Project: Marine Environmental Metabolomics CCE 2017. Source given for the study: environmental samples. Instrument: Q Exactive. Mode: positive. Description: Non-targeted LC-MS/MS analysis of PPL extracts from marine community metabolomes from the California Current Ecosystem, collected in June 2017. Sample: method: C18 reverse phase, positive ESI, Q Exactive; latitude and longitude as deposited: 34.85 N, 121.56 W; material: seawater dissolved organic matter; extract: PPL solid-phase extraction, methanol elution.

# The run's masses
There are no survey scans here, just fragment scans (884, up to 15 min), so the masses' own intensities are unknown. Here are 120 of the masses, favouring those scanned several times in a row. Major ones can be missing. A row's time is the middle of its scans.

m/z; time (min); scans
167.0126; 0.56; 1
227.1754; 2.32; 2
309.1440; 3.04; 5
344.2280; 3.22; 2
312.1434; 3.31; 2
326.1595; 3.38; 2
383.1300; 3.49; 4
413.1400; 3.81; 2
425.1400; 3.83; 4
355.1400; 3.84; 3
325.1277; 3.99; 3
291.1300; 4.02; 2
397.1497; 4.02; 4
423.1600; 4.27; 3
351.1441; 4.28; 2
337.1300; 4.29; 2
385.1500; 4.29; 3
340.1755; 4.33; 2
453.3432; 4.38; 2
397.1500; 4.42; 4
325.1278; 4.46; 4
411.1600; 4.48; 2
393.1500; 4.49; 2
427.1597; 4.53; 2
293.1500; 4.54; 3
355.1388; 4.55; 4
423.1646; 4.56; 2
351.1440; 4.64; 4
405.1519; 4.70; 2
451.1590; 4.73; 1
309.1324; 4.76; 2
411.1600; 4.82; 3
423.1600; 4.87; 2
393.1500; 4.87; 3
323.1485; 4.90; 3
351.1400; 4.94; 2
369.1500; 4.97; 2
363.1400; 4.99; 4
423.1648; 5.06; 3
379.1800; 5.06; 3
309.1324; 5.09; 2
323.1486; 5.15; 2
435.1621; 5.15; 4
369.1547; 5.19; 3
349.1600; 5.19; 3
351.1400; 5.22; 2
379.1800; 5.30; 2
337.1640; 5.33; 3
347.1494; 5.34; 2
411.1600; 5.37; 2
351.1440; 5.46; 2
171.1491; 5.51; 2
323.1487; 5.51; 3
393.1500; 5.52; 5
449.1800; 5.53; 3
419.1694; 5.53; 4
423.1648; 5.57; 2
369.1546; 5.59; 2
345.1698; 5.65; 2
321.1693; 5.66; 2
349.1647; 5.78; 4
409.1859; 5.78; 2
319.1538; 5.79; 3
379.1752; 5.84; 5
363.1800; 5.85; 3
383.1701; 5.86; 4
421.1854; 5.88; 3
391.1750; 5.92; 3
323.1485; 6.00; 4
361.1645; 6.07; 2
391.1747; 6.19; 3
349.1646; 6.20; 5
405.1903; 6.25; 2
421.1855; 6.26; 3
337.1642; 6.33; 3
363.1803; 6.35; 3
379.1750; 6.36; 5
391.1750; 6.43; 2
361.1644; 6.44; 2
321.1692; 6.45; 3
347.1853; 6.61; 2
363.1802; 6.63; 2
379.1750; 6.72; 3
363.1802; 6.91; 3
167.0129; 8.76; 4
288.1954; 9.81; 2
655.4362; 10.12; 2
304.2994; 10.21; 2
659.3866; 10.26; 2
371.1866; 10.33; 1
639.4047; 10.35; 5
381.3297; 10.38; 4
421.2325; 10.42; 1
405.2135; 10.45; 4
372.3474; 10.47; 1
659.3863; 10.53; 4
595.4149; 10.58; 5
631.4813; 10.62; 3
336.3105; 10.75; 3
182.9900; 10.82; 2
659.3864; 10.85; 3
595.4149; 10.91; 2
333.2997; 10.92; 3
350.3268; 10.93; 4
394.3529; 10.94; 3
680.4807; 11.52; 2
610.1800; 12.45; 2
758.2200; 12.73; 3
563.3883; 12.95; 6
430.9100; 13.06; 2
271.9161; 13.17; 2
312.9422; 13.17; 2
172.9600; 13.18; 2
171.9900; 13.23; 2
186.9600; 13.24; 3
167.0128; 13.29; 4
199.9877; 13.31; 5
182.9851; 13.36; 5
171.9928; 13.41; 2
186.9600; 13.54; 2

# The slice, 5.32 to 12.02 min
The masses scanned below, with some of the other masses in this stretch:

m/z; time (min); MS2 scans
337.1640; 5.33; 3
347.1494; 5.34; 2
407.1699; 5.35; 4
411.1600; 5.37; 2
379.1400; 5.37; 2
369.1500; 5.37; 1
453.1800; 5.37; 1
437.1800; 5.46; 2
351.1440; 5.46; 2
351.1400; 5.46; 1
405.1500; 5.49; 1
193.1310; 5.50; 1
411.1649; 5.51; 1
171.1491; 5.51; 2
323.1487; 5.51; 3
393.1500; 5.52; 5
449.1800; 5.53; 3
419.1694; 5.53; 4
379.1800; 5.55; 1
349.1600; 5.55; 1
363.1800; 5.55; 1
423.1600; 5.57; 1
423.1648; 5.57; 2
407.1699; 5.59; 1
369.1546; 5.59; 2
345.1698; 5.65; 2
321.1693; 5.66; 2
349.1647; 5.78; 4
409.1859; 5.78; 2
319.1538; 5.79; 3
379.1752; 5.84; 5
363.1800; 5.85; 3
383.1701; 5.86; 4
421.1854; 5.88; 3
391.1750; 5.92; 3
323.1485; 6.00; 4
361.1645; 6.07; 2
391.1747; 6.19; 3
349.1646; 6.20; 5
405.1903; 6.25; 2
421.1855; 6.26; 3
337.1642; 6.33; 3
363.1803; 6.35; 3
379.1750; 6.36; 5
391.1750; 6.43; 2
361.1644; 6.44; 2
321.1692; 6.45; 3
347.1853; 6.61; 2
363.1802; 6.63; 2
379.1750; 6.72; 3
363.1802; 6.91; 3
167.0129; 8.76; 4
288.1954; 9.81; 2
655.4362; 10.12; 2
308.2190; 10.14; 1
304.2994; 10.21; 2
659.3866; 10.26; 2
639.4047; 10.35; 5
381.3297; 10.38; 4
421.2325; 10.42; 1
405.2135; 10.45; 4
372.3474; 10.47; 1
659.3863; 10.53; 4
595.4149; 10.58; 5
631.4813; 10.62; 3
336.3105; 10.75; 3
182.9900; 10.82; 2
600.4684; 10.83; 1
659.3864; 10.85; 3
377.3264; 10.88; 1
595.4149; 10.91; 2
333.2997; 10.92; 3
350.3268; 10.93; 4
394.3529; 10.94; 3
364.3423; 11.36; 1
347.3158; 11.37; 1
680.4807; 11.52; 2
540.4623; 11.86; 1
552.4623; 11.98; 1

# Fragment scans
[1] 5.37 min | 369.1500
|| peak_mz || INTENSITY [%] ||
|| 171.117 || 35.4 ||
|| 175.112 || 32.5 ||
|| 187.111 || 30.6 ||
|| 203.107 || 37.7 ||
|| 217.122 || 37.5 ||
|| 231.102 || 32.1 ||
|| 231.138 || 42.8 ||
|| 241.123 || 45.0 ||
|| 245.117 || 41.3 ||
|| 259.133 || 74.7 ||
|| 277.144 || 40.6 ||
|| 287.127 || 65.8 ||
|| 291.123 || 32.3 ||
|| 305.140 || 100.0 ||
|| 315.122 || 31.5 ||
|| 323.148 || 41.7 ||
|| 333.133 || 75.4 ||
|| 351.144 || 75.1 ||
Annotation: Low-mass fragments fit 171.117 C13H15+.

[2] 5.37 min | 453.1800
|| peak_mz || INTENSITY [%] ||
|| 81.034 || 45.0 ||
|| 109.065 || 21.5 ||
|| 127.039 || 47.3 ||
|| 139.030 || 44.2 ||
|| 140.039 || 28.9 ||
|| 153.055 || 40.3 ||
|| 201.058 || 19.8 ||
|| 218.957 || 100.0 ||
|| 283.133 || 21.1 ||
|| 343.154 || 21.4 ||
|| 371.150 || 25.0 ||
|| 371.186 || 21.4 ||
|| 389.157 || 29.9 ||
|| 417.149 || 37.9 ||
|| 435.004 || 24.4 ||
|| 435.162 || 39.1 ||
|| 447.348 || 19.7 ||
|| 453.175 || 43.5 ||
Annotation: Likely calcium adduct ion: CaC18H36NO7Cl+.

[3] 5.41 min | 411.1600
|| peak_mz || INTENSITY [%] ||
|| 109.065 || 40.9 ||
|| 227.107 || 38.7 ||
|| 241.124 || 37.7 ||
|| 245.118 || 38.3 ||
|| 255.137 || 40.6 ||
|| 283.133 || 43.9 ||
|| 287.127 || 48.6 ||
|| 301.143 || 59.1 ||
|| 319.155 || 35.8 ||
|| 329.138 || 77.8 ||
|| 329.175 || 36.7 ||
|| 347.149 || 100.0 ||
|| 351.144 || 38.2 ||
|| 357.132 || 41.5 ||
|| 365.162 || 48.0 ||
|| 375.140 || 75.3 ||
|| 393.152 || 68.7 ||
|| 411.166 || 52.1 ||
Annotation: Likely metal adduct ion.

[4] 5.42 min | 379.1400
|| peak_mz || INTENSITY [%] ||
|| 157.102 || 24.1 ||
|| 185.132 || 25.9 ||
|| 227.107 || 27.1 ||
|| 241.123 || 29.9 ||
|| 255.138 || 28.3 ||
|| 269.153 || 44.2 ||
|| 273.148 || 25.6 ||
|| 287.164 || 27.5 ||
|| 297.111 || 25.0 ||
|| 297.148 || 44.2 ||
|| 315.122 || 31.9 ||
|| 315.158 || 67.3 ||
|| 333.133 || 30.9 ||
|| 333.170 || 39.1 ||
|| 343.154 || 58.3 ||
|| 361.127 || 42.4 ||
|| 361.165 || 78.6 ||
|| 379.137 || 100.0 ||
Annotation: Not annotated.

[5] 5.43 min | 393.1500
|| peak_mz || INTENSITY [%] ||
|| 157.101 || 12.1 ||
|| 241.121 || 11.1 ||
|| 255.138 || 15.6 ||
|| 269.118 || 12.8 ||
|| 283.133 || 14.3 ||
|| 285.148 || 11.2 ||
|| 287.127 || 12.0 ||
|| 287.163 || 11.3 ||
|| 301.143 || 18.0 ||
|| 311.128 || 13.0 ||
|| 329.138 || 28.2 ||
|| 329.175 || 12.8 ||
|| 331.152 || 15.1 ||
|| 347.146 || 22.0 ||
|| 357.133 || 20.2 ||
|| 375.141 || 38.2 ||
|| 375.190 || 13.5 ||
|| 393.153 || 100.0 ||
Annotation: Likely calcium adduct ion: CaC15H31NO6S+.

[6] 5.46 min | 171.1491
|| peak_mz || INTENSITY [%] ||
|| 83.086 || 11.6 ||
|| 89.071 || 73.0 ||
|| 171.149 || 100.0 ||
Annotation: C9H19N2O+; most likely C9H18N2O as [M+H]+. No structure assigned.
Candidates for C9H18N2O [M+H]+, with the chance of each: 0.08 2-amino-N-cyclohexylpropanamide, CC(N)C(=O)NC1CCCCC1; 0.04 2-(methylamino)-N-(1-methylcyclopentyl)acetamide, CNCC(=O)NC1(C)CCCC1; 0.04 1-Cyclohexyl-3-ethylurea, CCNC(=O)NC1CCCCC1; 0.84 something else
Peaks: 171.149: C9H19N2O+ precursor; 89.071: C3H9N2O+ (C6H10 lost); 83.086: C6H11+ (C3H8N2O lost)

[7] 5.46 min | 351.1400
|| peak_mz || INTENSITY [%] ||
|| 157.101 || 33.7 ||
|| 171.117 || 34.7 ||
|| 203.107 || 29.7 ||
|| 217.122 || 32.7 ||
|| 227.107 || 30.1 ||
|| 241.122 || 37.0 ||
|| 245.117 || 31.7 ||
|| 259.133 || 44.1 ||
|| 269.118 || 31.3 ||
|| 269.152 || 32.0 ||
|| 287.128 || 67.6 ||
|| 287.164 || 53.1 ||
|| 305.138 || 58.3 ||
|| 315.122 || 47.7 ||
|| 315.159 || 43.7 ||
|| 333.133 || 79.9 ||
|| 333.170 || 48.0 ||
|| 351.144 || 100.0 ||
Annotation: Low-mass fragments fit 171.117 C13H15+.

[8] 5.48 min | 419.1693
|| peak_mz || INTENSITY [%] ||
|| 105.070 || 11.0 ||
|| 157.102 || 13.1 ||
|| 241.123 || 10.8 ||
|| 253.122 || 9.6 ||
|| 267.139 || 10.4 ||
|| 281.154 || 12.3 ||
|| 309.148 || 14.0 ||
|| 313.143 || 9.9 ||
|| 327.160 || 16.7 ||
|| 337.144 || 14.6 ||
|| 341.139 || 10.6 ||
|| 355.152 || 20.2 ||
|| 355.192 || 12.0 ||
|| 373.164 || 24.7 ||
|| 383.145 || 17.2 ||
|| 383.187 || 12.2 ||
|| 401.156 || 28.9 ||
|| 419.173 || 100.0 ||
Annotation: Losses from the precursor: CH2O2 to 373.164. Low-mass fragments fit 105.070 C8H9+.

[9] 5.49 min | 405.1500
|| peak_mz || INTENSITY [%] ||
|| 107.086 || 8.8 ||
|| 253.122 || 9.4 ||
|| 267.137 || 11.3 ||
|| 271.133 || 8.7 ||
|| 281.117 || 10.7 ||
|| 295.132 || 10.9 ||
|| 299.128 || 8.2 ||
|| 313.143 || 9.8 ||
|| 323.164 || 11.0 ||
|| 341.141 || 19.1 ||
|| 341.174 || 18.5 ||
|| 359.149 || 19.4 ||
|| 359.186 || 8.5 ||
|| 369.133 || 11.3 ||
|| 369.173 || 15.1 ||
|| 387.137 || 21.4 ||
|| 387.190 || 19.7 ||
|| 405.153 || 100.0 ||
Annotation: Likely metal adduct ion.

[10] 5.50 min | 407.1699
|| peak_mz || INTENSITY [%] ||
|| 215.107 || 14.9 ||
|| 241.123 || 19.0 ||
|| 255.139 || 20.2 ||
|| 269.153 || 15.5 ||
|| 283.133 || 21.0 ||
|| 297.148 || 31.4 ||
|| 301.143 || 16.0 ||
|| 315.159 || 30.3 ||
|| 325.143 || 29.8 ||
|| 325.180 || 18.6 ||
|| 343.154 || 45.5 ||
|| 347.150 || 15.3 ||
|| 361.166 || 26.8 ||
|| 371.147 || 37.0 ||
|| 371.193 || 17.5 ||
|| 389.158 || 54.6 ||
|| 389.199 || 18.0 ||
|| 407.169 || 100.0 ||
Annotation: C21H27O8+; most likely C21H26O8 as [M+H]+. No structure assigned.
Peaks: 407.169: C21H27O8+ precursor; 361.166: C20H25O6+ (CH2O2 lost); 347.150: C19H23O6+ (C2H4O2 lost); 343.154: C20H23O5+ (CH2O2 + H2O lost); 325.143: C20H21O4+; 315.159: C19H23O4+ (C2H4O4 lost); 301.143: C18H21O4+ (C3H6O4 lost); 297.148: C19H21O3+ (C2H6O5 lost); 283.133: C18H19O3+ (C3H8O5 lost); 269.153: C18H21O2+ (C3H6O6 lost); 255.139: C17H19O2+ (C4H8O6 lost); 241.123: C16H17O2+ (C5H10O6 lost); 215.107: C14H15O2+ (C7H12O6 lost)

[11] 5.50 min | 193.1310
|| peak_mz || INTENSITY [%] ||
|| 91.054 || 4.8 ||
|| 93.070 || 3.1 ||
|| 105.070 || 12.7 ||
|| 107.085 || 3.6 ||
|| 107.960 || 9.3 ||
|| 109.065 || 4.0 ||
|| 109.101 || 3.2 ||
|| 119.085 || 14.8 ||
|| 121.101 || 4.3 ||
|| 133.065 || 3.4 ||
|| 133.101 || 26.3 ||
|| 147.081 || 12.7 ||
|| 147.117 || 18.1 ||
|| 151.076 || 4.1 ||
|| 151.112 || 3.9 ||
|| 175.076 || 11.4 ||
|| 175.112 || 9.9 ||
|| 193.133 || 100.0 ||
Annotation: Elutes with scan 6, and together they fit one molecule, C9H18N2O, as [M+H]+ there and [M+Na]+ here. That would make the ion C9H18N2NaO+.

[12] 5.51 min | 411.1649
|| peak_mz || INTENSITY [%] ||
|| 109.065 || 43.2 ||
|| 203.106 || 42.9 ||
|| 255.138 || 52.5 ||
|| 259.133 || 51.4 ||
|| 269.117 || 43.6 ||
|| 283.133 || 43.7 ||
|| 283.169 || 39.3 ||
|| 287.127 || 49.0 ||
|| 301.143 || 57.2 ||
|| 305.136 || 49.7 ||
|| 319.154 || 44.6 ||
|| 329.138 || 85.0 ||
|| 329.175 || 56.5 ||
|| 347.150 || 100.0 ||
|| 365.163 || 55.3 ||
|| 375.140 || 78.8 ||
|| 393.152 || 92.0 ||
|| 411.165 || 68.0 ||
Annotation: Tentatively Bruceine D, CC1=CC(=O)C(O)C2(C)C1CC1OC(=O)C(O)C3(O)C4(C)OCC13C2C(O)C4O or a related isomer (C20H26O9, [M+H]+).
Candidates for C20H26O9 [M+H]+, with the chance of each: 0.28 Bruceine D, CC1=CC(=O)C(O)C2(C)C1CC1OC(=O)C(O)C3(O)C4(C)OCC13C2C(O)C4O; 0.03 13,21-dihydroeurycomanone, CC1=CC(=O)C(O)C2(C)C1CC1OC(=O)C(O)C3(O)C(C)C(O)C4(O)OCC13C42; 0.69 something else
Peaks: 411.165: C20H27O9+ precursor; 347.150: C19H23O6+ (CH2O2 + H2O lost); 329.138: C19H21O5+; 319.154: C18H23O5+ (C2H4O4 lost); 301.143: C18H21O4+ (C2H6O5 lost); 287.127: C17H19O4+ (C3H8O5 lost); 283.133: C18H19O3+; 269.117: C17H17O3+; 259.133: C16H19O3+ (C4H8O6 lost); 255.138: C17H19O2+ (C3H8O7 lost); 203.106: C13H15O2+; 109.065: C7H9O+

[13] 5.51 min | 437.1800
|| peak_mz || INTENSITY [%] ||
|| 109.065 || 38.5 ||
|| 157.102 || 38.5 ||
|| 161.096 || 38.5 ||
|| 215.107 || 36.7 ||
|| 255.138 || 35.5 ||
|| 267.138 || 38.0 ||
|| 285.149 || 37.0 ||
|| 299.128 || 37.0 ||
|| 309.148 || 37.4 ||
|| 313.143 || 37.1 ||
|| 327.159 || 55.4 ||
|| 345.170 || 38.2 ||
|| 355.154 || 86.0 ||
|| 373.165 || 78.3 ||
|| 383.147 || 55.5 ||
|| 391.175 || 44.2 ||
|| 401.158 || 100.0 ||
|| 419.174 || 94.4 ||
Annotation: C22H29O9+; most likely C22H28O9 as [M+H]+. No structure assigned.
Peaks: 391.175: C21H27O7+ (CH2O2 lost); 373.165: C21H25O6+ (CH2O2 + H2O lost); 355.154: C21H23O5+; 345.170: C20H25O5+ (C2H4O4 lost); 327.159: C20H23O4+ (C2H6O5 lost); 313.143: C19H21O4+ (C3H8O5 lost); 309.148: C20H21O3+; 299.128: C18H19O4+ (C4H10O5 lost); 285.149: C18H21O3+ (C4H8O6 lost); 267.138: C18H19O2+ (C4H10O7 lost); 255.138: C17H19O2+ (C5H10O7 lost); 215.107: C14H15O2+; 161.096: C11H13O+; 109.065: C7H9O+

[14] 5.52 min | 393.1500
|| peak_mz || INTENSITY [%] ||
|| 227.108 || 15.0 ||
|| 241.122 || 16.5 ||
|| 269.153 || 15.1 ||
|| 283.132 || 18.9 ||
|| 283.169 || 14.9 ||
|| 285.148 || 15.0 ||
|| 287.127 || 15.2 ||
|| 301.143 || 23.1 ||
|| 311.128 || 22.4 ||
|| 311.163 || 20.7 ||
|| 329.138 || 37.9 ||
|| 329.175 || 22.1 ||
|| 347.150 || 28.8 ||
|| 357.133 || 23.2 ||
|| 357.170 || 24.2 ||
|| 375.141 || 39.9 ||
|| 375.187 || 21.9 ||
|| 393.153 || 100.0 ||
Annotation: Likely calcium adduct ion: CaC15H31NO6S+.

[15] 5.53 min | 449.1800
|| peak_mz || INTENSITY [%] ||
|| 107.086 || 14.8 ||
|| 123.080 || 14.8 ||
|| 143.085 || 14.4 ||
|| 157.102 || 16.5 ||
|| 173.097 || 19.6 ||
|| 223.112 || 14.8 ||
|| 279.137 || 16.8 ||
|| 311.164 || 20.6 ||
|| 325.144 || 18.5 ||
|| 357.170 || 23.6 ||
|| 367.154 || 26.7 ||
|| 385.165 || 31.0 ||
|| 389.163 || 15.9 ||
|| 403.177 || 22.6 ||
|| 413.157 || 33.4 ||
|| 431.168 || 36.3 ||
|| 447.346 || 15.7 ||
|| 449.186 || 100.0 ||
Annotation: Losses from the precursor: CH2O2 + H2O to 385.165. Low-mass fragments fit 143.085 C11H11+, 123.080 C8H11O+, 107.086 C8H11+.

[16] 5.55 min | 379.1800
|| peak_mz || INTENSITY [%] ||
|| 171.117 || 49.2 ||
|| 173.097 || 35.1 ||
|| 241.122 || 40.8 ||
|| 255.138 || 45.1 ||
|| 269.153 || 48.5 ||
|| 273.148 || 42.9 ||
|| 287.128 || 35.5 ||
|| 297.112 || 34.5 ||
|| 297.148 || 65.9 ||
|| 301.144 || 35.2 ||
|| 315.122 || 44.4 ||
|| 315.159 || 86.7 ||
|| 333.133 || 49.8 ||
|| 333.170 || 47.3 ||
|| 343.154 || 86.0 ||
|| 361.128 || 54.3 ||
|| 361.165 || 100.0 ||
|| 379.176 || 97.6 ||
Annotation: Likely calcium adduct ion: CaC16H34NO4Cl+.

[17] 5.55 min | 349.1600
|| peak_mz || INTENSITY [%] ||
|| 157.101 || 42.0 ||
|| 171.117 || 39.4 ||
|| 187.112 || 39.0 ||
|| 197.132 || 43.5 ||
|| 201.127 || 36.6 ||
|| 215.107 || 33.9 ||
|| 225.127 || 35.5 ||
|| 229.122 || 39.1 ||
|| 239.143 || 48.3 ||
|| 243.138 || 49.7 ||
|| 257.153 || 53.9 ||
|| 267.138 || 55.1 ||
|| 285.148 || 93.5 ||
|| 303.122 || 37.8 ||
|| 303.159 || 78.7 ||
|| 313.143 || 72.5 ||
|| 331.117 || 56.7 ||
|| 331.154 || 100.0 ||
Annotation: Low-mass fragments fit 171.117 C13H15+.

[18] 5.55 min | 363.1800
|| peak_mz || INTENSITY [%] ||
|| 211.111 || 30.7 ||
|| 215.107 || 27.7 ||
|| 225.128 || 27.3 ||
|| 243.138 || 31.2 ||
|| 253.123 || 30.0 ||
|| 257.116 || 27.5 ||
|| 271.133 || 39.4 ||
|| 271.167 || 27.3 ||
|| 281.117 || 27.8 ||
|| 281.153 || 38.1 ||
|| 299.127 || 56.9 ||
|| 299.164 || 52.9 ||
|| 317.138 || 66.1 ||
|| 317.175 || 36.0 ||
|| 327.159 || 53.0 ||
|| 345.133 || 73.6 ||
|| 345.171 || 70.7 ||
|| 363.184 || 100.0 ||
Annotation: Losses from the precursor: 2 H2O to 327.159, CH2O2 to 317.175, C2H6O to 317.138, CH2O2 + H2O to 299.164.

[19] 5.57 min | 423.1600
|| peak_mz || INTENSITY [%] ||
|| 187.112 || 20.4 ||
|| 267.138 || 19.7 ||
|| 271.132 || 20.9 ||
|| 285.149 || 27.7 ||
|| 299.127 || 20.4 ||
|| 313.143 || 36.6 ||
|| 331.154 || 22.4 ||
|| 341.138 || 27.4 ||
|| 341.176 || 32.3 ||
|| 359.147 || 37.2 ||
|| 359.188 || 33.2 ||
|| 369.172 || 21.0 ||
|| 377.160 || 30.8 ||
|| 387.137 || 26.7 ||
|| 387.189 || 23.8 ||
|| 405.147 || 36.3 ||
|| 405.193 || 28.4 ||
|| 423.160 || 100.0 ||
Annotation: Likely calcium adduct ion: CaC16H33NO7S+.

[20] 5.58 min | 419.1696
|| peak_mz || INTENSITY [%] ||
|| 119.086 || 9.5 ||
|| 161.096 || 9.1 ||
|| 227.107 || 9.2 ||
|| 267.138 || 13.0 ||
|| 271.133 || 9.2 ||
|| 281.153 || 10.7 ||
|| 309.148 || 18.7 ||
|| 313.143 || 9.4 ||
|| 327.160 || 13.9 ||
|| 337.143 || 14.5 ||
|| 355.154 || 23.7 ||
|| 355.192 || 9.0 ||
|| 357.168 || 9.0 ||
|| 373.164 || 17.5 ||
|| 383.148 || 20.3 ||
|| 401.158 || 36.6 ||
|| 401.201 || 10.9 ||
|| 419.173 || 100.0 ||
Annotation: Ion formula probably C22H27O8+. This scan alone may not settle the call.
Peaks: 419.173: C22H27O8+ precursor; 373.164: C21H25O6+ (CH2O2 lost); 355.154: C21H23O5+ (CH2O2 + H2O lost); 337.143: C21H21O4+; 327.160: C20H23O4+ (C2H4O4 lost); 313.143: C19H21O4+ (C3H6O4 lost); 309.148: C20H21O3+ (C2H6O5 lost); 271.133: C17H19O3+ (C5H8O5 lost); 267.138: C18H19O2+ (C4H8O6 lost); 227.107: C15H15O2+ (C7H12O6 lost); 161.096: C11H13O+; 119.086: C9H11+

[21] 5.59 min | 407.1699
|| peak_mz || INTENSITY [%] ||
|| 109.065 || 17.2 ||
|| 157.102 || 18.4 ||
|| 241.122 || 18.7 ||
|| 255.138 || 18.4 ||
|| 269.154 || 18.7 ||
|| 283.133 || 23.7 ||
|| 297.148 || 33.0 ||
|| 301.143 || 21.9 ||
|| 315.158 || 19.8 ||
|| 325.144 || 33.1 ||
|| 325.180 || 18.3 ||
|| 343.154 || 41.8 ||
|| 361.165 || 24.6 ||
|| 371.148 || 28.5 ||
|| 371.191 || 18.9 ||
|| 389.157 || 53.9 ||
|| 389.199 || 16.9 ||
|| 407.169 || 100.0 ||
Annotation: C21H27O8+; most likely C21H26O8 as [M+H]+. No structure assigned.
Peaks: 407.169: C21H27O8+ precursor; 361.165: C20H25O6+ (CH2O2 lost); 343.154: C20H23O5+ (CH2O2 + H2O lost); 325.144: C20H21O4+; 315.158: C19H23O4+ (C2H4O4 lost); 301.143: C18H21O4+ (C3H6O4 lost); 297.148: C19H21O3+ (C2H6O5 lost); 283.133: C18H19O3+ (C3H8O5 lost); 269.154: C18H21O2+ (C3H6O6 lost); 255.138: C17H19O2+ (C4H8O6 lost); 241.122: C16H17O2+ (C5H10O6 lost); 109.065: C7H9O+

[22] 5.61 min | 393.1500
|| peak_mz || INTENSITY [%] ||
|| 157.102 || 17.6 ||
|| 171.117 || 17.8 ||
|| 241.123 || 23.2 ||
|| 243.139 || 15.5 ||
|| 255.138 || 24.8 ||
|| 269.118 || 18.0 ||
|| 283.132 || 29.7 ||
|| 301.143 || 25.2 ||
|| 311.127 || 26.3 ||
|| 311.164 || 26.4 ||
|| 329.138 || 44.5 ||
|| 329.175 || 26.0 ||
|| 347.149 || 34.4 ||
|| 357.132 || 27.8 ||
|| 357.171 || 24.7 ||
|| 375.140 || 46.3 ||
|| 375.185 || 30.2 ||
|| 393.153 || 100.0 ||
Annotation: Likely calcium adduct ion: CaC15H31NO6S+.

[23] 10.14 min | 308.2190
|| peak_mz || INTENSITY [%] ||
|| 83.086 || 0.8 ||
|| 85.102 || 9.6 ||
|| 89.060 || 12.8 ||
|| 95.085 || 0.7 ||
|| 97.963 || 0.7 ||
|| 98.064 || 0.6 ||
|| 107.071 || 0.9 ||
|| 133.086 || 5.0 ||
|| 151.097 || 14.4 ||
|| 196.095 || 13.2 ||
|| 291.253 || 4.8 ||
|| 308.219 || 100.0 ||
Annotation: The ion is C16H31NNaO3+. Another ion of the same compound would help confirm this.
Peaks: 308.219: C16H31NNaO3+ precursor; 196.095: C8H15NNaO3+ (C8H16 lost); 107.071: C4H11O3+; 95.085: C7H11+; 85.102: C6H13+; 83.086: C6H11+

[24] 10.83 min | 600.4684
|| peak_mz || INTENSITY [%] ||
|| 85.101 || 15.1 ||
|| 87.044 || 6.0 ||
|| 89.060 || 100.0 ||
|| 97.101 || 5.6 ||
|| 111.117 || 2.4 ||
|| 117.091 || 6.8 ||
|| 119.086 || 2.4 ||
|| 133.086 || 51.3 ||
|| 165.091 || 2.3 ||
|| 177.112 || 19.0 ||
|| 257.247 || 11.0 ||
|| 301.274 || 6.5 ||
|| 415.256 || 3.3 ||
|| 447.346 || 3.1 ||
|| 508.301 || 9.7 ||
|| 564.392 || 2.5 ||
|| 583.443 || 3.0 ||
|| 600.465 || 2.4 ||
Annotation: C30H66NO10+; most likely C30H62O10 as [M+NH4]+. No structure assigned. Likely class: Organooxygen compounds.
Candidates for C30H62O10 [M+NH4]+, with the chance of each: 0.51 CCCCCCCCCCOCC(C)OCC(C)OCCOCCOCCOCCOCCOCCOCCO; 0.03 Polidocanol, CCCCCCCCCCCCOCCOCCOCCOCCOCCOCCOCCOCCOCCO; 0.46 something else
Peaks: 600.465: C30H66NO10+ precursor; 301.274: C18H37O3+; 257.247: C16H33O2+; 177.112: C8H17O4+; 133.086: C6H13O3+; 117.091: C6H13O2+; 97.101: C7H13+; 89.060: C4H9O2+; 87.044: C4H7O2+; 85.101: C6H13+

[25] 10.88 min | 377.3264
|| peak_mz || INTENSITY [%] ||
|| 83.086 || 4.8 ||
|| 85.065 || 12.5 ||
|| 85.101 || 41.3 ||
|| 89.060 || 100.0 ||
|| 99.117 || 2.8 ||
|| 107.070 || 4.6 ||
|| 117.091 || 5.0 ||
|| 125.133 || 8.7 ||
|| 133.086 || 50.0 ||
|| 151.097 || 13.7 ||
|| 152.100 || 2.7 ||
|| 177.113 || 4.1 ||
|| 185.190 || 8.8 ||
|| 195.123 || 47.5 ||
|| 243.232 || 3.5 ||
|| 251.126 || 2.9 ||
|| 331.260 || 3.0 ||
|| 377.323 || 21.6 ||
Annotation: The ion is C21H45O5+. Likely class: Organooxygen compounds.
Peaks: 377.323: C21H45O5+ precursor; 195.123: C8H19O5+ (C13H26 lost); 185.190: C12H25O+ (C9H20O4 lost); 151.097: C6H15O4+; 125.133: C9H17+; 117.091: C6H13O2+; 107.070: C4H11O3+; 85.101: C6H13+; 85.065: C5H9O+; 83.086: C6H11+

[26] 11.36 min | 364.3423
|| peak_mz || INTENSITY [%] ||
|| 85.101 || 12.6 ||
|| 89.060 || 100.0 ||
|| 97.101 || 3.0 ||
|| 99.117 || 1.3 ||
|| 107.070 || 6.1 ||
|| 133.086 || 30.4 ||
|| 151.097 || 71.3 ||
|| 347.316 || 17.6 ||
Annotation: Tentatively 2-[2-(2-tetradecoxyethoxy)ethoxy]ethanol, CCCCCCCCCCCCCCOCCOCCOCCO or a related isomer (C20H42O4, [M+NH4]+).
Peaks: 347.316: C20H43O4+ (NH3 lost); 151.097: C6H15O4+; 107.070: C4H11O3+; 85.101: C6H13+

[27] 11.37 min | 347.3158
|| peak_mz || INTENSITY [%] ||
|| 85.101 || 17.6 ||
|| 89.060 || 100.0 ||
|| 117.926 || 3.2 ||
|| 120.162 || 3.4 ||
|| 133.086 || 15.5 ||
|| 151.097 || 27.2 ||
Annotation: Comes out with scan 26, and the two masses fit one molecule, C20H42O4, as [M+NH4]+ there and [M+H]+ here. That would make the ion C20H43O4+.
Peaks: 151.097: C6H15O4+ (C14H28 lost); 85.101: C6H13+

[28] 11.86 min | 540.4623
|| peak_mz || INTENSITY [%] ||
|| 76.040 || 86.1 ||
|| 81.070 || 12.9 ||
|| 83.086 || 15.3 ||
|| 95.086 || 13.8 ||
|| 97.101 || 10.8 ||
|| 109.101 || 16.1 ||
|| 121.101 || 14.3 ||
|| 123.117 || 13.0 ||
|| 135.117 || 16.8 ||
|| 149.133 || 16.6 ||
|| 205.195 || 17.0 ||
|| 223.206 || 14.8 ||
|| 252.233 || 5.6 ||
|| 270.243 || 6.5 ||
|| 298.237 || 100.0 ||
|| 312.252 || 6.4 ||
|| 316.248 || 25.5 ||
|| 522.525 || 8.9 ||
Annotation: The ion is C32H62NO5+. Likely class: Carboxylic acids and derivatives.
Peaks: 316.248: C17H34NO4+; 298.237: C17H32NO3+; 270.243: C16H32NO2+; 252.233: C16H30NO+; 223.206: C15H27O+; 205.195: C15H25+; 149.133: C11H17+; 135.117: C10H15+; 123.117: C9H15+; 121.101: C9H13+; 109.101: C8H13+; 97.101: C7H13+; 95.086: C7H11+; 83.086: C6H11+; 81.070: C6H9+; 76.040: C2H6NO2+

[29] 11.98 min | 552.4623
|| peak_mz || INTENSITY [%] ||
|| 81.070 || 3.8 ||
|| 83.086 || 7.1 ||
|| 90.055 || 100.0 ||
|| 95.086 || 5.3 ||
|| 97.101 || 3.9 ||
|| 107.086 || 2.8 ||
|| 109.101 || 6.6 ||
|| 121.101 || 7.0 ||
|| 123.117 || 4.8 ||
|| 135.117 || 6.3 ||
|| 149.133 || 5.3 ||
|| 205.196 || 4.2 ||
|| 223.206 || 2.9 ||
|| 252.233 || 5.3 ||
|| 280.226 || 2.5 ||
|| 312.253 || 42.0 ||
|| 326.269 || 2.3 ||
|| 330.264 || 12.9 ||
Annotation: The ion is C33H62NO5+. Likely class: Carboxylic acids and derivatives.
Peaks: 330.264: C18H36NO4+; 312.253: C18H34NO3+; 252.233: C16H30NO+; 205.196: C15H25+; 149.133: C11H17+; 135.117: C10H15+; 123.117: C9H15+; 121.101: C9H13+; 109.101: C8H13+; 95.086: C7H11+; 90.055: C3H8NO2+; 83.086: C6H11+

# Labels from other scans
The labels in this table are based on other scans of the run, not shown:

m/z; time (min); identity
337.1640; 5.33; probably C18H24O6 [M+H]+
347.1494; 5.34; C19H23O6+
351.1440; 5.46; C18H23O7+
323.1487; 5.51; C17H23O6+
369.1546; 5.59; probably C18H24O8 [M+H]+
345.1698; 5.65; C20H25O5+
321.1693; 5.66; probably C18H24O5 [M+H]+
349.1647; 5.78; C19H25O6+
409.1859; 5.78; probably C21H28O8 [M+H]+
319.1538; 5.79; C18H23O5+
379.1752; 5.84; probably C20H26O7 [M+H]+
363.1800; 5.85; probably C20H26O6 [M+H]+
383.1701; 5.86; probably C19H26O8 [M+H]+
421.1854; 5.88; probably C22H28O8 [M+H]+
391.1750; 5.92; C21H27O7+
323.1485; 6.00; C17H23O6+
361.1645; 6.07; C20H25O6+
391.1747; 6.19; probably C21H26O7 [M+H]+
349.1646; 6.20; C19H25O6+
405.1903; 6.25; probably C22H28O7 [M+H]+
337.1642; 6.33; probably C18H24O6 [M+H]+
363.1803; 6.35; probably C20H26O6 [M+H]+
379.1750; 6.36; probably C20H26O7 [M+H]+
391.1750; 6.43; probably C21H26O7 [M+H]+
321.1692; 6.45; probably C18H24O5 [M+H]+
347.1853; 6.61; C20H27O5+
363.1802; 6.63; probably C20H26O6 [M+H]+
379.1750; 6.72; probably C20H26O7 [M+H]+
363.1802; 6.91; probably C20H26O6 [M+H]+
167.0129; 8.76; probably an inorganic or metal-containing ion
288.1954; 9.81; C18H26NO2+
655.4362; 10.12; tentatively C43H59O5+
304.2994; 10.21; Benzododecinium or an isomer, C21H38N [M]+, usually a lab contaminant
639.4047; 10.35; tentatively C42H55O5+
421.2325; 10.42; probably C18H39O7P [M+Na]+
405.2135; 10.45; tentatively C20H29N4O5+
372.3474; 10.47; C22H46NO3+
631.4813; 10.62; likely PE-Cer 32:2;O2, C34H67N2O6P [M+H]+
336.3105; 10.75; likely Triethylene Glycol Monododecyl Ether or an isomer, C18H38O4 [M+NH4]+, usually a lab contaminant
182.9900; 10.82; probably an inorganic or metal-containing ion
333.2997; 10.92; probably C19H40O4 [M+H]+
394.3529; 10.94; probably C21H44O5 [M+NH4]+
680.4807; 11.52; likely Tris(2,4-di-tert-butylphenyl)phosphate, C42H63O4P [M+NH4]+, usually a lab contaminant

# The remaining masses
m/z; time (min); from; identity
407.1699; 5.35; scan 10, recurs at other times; probably C21H26O8 [M+H]+ (perhaps background, or a peak's tail)
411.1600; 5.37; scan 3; probably a metal adduct ion
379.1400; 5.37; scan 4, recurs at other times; no label (perhaps background, or a peak's tail)
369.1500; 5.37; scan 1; no label
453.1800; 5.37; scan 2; probably a calcium adduct ion
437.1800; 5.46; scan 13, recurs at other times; probably C22H28O9 [M+H]+ (perhaps background, or a peak's tail)
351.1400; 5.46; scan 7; no label
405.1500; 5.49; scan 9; probably a metal adduct ion
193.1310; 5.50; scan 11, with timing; probably [M+Na]+ of the molecule that gives 171.1491 (C9H18N2O)
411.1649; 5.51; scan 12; tentatively Bruceine D or an isomer, C20H26O9 [M+H]+
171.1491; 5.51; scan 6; probably C9H18N2O [M+H]+
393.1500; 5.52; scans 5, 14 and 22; probably a calcium adduct ion
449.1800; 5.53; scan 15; no label
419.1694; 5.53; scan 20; tentatively C22H27O8+
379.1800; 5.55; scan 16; probably a calcium adduct ion
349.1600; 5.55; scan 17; no label
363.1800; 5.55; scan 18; no label
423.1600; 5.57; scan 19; probably a calcium adduct ion
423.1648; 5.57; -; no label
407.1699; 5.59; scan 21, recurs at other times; probably C21H26O8 [M+H]+ (perhaps background, or a peak's tail)
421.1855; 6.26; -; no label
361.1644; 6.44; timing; probably [M+H-H2O]+ of the molecule that gives 379.1750 (C20H26O7)
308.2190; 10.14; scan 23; probably C16H31NNaO3+
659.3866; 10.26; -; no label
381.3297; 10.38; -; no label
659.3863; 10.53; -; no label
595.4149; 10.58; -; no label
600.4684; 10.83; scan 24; probably C30H62O10 [M+NH4]+, in a PEG-type series, so probably a contaminant
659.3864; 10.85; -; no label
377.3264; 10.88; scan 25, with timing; probably [M+H]+ of the molecule that gives 394.3529 (C21H44O5)
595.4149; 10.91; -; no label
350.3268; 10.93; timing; probably [M+NH4]+ of the molecule that gives 333.2997 (C19H40O4)
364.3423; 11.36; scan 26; tentatively 2-[2-(2-tetradecoxyethoxy)ethoxy]ethanol or an isomer, C20H42O4 [M+NH4]+, usually a lab contaminant
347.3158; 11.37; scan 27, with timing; probably [M+H]+ of the molecule that gives 364.3423 (tentatively 2-[2-(2-tetradecoxyethoxy)ethoxy]ethanol or an isomer), usually a lab contaminant
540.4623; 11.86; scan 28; C32H62NO5+
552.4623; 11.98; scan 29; C33H62NO5+

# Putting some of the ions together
- At 5.51 min, 2 masses probably come from one molecule, C9H18N2O: 171.1491 [M+H]+ and 193.1310 [M+Na]+.
- At 6.36 min, 2 masses probably come from one molecule, C20H26O7: 379.1750 [M+H]+ and 361.1644 [M+H-H2O]+.
- At 10.92 min, 2 masses probably come from one molecule, C19H40O4: 333.2997 [M+H]+ and 350.3268 [M+NH4]+.
- At 10.94 min, 2 masses probably come from one molecule, C21H44O5: 394.3529 [M+NH4]+ and 377.3264 [M+H]+.
- At 11.36 min, 2 masses probably come from one molecule, tentatively 2-[2-(2-tetradecoxyethoxy)ethoxy]ethanol or an isomer (C20H42O4), usually a lab contaminant: 364.3423 [M+NH4]+ and 347.3158 [M+H]+.